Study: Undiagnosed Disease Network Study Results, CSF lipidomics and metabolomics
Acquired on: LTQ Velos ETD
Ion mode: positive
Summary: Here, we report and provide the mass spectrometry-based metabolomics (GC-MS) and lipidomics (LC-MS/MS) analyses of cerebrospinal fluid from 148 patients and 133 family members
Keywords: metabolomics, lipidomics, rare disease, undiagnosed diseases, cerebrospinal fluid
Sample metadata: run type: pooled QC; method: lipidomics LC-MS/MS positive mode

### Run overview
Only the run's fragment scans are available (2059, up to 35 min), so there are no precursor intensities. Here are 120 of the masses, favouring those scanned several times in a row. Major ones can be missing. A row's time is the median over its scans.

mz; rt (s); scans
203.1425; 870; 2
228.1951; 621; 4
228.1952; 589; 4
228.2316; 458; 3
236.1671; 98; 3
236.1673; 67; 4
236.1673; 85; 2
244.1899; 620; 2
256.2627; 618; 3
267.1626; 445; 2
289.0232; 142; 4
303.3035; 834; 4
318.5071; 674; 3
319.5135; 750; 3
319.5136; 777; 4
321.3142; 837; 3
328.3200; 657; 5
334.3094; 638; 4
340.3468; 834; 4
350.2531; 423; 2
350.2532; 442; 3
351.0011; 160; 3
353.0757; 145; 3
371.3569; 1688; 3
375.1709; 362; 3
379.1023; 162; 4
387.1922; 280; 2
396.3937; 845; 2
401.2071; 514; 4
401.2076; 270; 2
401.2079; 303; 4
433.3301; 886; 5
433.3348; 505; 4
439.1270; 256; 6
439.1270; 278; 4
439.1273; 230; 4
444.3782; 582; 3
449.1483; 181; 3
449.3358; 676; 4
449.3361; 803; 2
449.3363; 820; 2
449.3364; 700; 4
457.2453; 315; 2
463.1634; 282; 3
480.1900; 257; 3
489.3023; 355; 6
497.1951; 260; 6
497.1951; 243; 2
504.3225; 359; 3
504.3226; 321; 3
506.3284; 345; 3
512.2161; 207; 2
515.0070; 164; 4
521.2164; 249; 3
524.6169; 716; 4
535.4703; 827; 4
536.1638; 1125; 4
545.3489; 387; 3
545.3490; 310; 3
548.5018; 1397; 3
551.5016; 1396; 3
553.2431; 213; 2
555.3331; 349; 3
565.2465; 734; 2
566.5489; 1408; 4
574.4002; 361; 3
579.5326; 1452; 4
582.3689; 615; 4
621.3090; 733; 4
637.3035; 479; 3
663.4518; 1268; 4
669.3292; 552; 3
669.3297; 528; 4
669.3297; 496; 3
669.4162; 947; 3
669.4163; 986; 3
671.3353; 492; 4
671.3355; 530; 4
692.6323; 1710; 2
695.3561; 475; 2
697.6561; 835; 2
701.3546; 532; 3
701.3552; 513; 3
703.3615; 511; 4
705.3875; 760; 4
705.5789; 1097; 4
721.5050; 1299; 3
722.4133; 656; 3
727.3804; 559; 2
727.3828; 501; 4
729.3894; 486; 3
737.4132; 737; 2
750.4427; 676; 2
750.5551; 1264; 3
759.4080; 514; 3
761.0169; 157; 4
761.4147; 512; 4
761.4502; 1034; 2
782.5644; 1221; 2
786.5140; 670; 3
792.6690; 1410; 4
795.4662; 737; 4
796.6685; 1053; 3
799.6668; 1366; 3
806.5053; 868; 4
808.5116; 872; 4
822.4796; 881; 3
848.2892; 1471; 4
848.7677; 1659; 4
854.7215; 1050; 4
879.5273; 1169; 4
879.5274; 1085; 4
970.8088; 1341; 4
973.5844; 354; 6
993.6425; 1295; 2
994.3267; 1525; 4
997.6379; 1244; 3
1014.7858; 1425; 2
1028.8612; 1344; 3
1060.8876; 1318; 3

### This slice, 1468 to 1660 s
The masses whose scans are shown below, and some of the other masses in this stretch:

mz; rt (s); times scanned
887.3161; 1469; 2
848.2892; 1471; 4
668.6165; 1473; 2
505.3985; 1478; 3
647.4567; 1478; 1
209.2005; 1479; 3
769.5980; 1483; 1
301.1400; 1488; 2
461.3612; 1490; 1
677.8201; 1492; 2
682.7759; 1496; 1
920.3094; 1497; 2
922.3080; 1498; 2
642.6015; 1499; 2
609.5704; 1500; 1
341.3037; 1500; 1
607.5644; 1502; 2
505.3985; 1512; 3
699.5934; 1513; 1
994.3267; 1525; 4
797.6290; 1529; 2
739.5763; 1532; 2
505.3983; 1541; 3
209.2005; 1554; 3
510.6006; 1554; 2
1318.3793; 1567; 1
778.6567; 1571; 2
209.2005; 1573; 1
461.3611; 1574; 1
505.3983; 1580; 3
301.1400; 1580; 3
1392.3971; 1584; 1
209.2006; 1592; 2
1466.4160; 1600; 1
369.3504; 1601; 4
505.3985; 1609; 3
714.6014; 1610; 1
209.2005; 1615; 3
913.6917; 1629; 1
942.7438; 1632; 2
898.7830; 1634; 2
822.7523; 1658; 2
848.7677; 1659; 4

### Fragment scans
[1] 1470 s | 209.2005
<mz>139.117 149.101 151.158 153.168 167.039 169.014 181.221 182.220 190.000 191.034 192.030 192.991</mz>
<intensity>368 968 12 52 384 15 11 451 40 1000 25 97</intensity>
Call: Ion formula C13H25N2+; adduct and structure open. This scan alone may not settle the call. Some main peaks are unassigned, so the spectrum may be mixed.

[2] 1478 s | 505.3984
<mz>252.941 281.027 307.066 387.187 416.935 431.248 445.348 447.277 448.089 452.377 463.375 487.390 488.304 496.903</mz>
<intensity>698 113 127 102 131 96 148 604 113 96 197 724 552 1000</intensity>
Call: Best ion formula, uncertain: C30H53N2O4+. This scan alone may not settle the call.

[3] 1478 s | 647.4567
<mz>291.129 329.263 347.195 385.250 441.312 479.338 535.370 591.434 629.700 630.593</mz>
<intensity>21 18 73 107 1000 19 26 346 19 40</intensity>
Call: Ion formula C42H64O3P+; adduct and structure open. This scan alone may not settle the call.

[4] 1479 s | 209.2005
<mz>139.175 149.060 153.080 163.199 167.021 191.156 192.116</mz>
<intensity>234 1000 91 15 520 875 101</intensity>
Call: Ion formula C13H25N2+; adduct and structure open. This scan alone may not settle the call. Some main peaks are unassigned, so the spectrum may be mixed.

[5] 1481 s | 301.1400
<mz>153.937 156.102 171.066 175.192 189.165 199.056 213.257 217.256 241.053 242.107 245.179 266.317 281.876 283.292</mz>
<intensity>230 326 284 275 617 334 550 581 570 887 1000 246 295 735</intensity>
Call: Best ion formula, uncertain: C16H22NaO4+. Another ion of the same compound would help confirm this.

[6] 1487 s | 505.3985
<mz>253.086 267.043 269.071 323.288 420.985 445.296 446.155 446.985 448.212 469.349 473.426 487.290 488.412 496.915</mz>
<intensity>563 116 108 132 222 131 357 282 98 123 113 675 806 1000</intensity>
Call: Best ion formula, uncertain: C30H53N2O4+. This scan alone may not settle the call. Some main peaks are unassigned, so the spectrum may be mixed.

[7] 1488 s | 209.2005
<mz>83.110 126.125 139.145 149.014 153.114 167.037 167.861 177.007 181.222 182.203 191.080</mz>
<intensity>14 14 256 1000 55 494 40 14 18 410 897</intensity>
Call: Ion formula C13H25N2+; adduct and structure open. This scan alone may not settle the call. Some main peaks are unassigned, so the spectrum may be mixed.

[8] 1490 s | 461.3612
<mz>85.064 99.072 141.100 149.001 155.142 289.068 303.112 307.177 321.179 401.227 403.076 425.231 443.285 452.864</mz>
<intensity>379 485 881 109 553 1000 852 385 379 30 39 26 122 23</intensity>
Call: Best ion formula, uncertain: C29H49O4+. This scan alone may not settle the call. Some main peaks are unassigned, so the spectrum may be mixed.

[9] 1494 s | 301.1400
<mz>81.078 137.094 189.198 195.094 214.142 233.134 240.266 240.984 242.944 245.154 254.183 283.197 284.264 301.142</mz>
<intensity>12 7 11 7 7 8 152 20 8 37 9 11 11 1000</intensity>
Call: Ion formula C16H22NaO4+; adduct and structure open. Another ion of the same compound would help confirm this.

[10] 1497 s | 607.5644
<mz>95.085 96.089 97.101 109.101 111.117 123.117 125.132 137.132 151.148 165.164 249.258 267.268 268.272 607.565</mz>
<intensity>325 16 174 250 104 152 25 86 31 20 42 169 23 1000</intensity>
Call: Ion formula C39H75O4+; adduct and structure open. Confidence 1.00.
Peaks: 95.085 = C7H11+; 97.101 = C7H13+; 109.101 = C8H13+; 111.117 = C8H15+; 123.117 = C9H15+; 125.132 = C9H17+; 137.132 = C10H17+; 151.148 = C11H19+; 165.164 = C12H21+; 249.258 = C18H33+; 267.268 = C18H35O+; 607.565 = C39H75O4+ precursor

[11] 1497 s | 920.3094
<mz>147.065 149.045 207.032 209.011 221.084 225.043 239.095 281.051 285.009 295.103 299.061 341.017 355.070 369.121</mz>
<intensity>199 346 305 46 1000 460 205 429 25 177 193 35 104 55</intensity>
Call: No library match. No formula scored well. Low-mass fragments fit 149.045 C5H9O5+, 147.065 C6H11O4+.

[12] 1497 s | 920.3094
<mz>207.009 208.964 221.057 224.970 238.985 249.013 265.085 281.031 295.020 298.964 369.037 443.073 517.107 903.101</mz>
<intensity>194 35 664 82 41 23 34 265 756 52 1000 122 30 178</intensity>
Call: Likely siloxane background ion. This scan alone may not settle the call. Confidence 0.93.

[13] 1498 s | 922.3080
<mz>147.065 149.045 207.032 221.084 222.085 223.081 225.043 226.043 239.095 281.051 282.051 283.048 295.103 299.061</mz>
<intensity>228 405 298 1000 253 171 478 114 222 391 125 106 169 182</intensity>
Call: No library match. No formula scored well. Low-mass fragments fit 149.045 C5H9O5+, 147.065 C6H11O4+.

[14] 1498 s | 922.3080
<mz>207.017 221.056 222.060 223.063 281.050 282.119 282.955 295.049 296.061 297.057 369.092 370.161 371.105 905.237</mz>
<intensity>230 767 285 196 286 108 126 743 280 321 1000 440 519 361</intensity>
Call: Likely siloxane background ion. This scan alone may not settle the call. Confidence 0.93.

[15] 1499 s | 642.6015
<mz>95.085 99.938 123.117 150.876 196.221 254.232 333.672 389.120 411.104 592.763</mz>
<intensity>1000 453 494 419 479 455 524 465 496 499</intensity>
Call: C39H80NO5+; most likely C39H76O5 as [M+NH4]+. No structure assigned.

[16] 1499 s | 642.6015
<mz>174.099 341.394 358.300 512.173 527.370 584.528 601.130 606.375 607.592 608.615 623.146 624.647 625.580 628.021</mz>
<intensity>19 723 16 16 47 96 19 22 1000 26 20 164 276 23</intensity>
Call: Best ion formula, uncertain: C39H80NO5+.

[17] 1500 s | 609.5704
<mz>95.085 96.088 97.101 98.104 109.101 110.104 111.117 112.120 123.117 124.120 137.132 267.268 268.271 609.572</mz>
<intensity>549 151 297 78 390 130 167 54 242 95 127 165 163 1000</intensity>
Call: Best ion formula, uncertain: C39H75O4+. The selected precursor is its M+2 isotope peak. Confidence 0.59.

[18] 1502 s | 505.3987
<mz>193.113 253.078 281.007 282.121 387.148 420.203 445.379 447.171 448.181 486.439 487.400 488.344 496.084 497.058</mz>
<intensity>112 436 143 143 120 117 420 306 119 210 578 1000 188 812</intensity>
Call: Best ion formula, uncertain: C30H53N2O4+. This scan alone may not settle the call. Some main peaks are unassigned, so the spectrum may be mixed.

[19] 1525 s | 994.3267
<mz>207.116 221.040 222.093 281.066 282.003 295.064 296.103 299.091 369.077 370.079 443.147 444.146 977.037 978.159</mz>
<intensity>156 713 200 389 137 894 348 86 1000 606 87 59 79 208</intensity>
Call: Likely siloxane background ion. This scan alone may not settle the call. Confidence 0.93.

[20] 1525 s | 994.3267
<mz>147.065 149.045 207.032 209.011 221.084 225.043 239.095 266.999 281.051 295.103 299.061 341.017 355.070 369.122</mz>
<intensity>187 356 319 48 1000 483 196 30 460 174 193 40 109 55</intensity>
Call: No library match. No formula scored well. Low-mass fragments fit 149.045 C5H9O5+, 147.065 C6H11O4+.

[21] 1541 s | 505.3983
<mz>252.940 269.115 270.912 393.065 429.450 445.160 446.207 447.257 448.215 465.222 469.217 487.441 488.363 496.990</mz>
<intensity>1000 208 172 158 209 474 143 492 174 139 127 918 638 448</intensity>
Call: Best ion formula, uncertain: C30H53N2O4+. This scan alone may not settle the call. Some main peaks are unassigned, so the spectrum may be mixed.

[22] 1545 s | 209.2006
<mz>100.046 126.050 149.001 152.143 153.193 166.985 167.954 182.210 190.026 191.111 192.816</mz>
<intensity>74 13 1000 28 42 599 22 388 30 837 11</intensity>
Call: Ion formula C13H25N2+; adduct and structure open. This scan alone may not settle the call. Some main peaks are unassigned, so the spectrum may be mixed.

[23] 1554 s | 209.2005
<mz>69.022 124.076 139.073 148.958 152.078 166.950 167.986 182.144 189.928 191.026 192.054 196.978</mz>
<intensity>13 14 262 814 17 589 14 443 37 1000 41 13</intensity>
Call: Ion formula C13H25N2+; adduct and structure open. This scan alone may not settle the call. Some main peaks are unassigned, so the spectrum may be mixed.

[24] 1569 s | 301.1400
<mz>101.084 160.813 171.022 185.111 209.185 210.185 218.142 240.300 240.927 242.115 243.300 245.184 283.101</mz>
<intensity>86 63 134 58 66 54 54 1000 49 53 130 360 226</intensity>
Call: Best ion formula, uncertain: C16H22NaO4+. This scan alone may not settle the call.

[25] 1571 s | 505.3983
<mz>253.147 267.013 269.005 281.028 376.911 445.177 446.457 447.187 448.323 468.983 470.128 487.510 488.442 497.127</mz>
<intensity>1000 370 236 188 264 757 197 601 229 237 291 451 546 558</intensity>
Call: Likely siloxane background ion. This scan alone may not settle the call. Confidence 0.93.

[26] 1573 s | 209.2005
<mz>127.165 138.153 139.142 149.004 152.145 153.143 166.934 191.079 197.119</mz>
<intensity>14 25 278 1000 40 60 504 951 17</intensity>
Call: Ion formula C13H25N2+; adduct and structure open. This scan alone may not settle the call. Some main peaks are unassigned, so the spectrum may be mixed.

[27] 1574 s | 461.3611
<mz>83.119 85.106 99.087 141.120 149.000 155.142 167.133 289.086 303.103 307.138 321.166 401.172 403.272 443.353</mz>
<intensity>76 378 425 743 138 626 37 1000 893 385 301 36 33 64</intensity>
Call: Best ion formula, uncertain: C29H49O4+. This scan alone may not settle the call. Some main peaks are unassigned, so the spectrum may be mixed.

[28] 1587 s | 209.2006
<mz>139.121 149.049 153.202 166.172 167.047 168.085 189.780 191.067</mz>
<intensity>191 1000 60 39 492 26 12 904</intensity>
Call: Ion formula C13H25N2+; adduct and structure open. This scan alone may not settle the call. Some main peaks are unassigned, so the spectrum may be mixed.

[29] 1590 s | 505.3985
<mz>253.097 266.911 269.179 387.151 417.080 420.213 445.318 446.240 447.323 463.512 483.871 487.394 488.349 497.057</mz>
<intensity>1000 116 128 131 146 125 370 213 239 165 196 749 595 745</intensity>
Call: Best ion formula, uncertain: C30H53N2O4+.

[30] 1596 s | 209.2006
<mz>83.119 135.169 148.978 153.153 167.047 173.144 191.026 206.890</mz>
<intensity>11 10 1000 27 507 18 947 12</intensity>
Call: Ion formula C13H25N2+; adduct and structure open. This scan alone may not settle the call. Some main peaks are unassigned, so the spectrum may be mixed.

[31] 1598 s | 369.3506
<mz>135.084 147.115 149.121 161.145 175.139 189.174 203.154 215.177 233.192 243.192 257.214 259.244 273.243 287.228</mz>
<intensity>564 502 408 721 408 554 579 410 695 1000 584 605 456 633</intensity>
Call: Ion formula C27H45+; adduct and structure open. This scan alone may not settle the call. Some main peaks are unassigned, so the spectrum may be mixed.

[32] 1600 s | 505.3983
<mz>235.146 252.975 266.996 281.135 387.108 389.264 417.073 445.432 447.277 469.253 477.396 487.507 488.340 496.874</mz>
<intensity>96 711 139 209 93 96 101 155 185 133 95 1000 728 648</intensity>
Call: Best ion formula, uncertain: C30H53N2O4+. This scan alone may not settle the call. Some main peaks are unassigned, so the spectrum may be mixed.

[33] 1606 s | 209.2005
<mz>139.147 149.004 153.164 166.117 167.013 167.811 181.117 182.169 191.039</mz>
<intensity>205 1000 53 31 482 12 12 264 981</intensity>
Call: Ion formula C13H25N2+; adduct and structure open. This scan alone may not settle the call. Some main peaks are unassigned, so the spectrum may be mixed.

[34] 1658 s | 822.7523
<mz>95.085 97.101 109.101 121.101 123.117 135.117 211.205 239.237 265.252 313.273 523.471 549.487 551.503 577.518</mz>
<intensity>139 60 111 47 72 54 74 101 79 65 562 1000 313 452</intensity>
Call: triacylglycerol; TG 48:1; C51H96O6; [M+NH4]+.
Peaks: 95.085 = C7H11+; 97.101 = C7H13+; 109.101 = C8H13+; 121.101 = C9H13+; 123.117 = C9H15+; 135.117 = C10H15+; 211.205 = C14H27O+; 239.237 = C16H31O+; 265.252 = C18H33O+; 313.273 = C19H37O3+; 523.471 = C33H63O4+; 549.487 = C35H65O4+; 551.503 = C35H67O4+; 577.518 = C37H69O4+

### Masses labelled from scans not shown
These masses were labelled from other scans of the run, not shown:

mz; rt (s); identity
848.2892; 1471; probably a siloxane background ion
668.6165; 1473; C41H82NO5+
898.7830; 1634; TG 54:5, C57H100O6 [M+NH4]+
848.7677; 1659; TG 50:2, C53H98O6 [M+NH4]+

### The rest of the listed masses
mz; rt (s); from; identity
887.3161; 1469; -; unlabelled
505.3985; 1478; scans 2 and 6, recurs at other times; tentatively C30H53N2O4+ (perhaps background, or a peak's tail)
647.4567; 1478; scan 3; probably C42H64O3P+
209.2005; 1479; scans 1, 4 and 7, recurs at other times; probably C13H25N2+ (the spectrum may be mixed) (perhaps background, or a peak's tail)
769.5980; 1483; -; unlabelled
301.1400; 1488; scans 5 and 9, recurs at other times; tentatively C16H22NaO4+ (perhaps background, or a peak's tail)
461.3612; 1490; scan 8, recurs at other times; tentatively C29H49O4+ (the spectrum may be mixed) (perhaps background, or a peak's tail)
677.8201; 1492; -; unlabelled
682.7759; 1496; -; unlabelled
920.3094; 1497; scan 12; probably a siloxane background ion
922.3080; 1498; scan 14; probably a siloxane background ion
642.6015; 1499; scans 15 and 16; probably C39H76O5 [M+NH4]+
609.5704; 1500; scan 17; perhaps an isotope peak of C39H75O4+
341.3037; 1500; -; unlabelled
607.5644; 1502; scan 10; C39H75O4+
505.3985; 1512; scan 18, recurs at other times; tentatively C30H53N2O4+ (the spectrum may be mixed) (perhaps background, or a peak's tail)
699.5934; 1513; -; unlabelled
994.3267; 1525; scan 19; probably a siloxane background ion
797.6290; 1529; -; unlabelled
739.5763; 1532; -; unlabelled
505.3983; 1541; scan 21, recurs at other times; tentatively C30H53N2O4+ (the spectrum may be mixed) (perhaps background, or a peak's tail)
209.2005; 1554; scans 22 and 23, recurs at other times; probably C13H25N2+ (the spectrum may be mixed) (perhaps background, or a peak's tail)
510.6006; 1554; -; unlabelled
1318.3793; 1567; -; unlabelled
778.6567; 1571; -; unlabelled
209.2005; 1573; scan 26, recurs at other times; probably C13H25N2+ (the spectrum may be mixed) (perhaps background, or a peak's tail)
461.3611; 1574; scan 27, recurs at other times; tentatively C29H49O4+ (the spectrum may be mixed) (perhaps background, or a peak's tail)
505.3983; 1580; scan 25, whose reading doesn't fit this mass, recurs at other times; unlabelled (perhaps background, or a peak's tail)
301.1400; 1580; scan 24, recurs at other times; tentatively C16H22NaO4+ (perhaps background, or a peak's tail)
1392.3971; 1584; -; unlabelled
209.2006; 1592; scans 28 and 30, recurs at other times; probably C13H25N2+ (the spectrum may be mixed) (perhaps background, or a peak's tail)
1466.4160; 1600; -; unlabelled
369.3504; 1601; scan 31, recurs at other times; probably C27H45+ (the spectrum may be mixed) (perhaps background, or a peak's tail)
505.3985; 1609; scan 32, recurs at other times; tentatively C30H53N2O4+ (the spectrum may be mixed) (perhaps background, or a peak's tail)
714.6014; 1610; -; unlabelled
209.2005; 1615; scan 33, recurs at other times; probably C13H25N2+ (the spectrum may be mixed) (perhaps background, or a peak's tail)
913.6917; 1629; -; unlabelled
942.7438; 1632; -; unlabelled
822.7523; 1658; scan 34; TG 48:1, C51H96O6 [M+NH4]+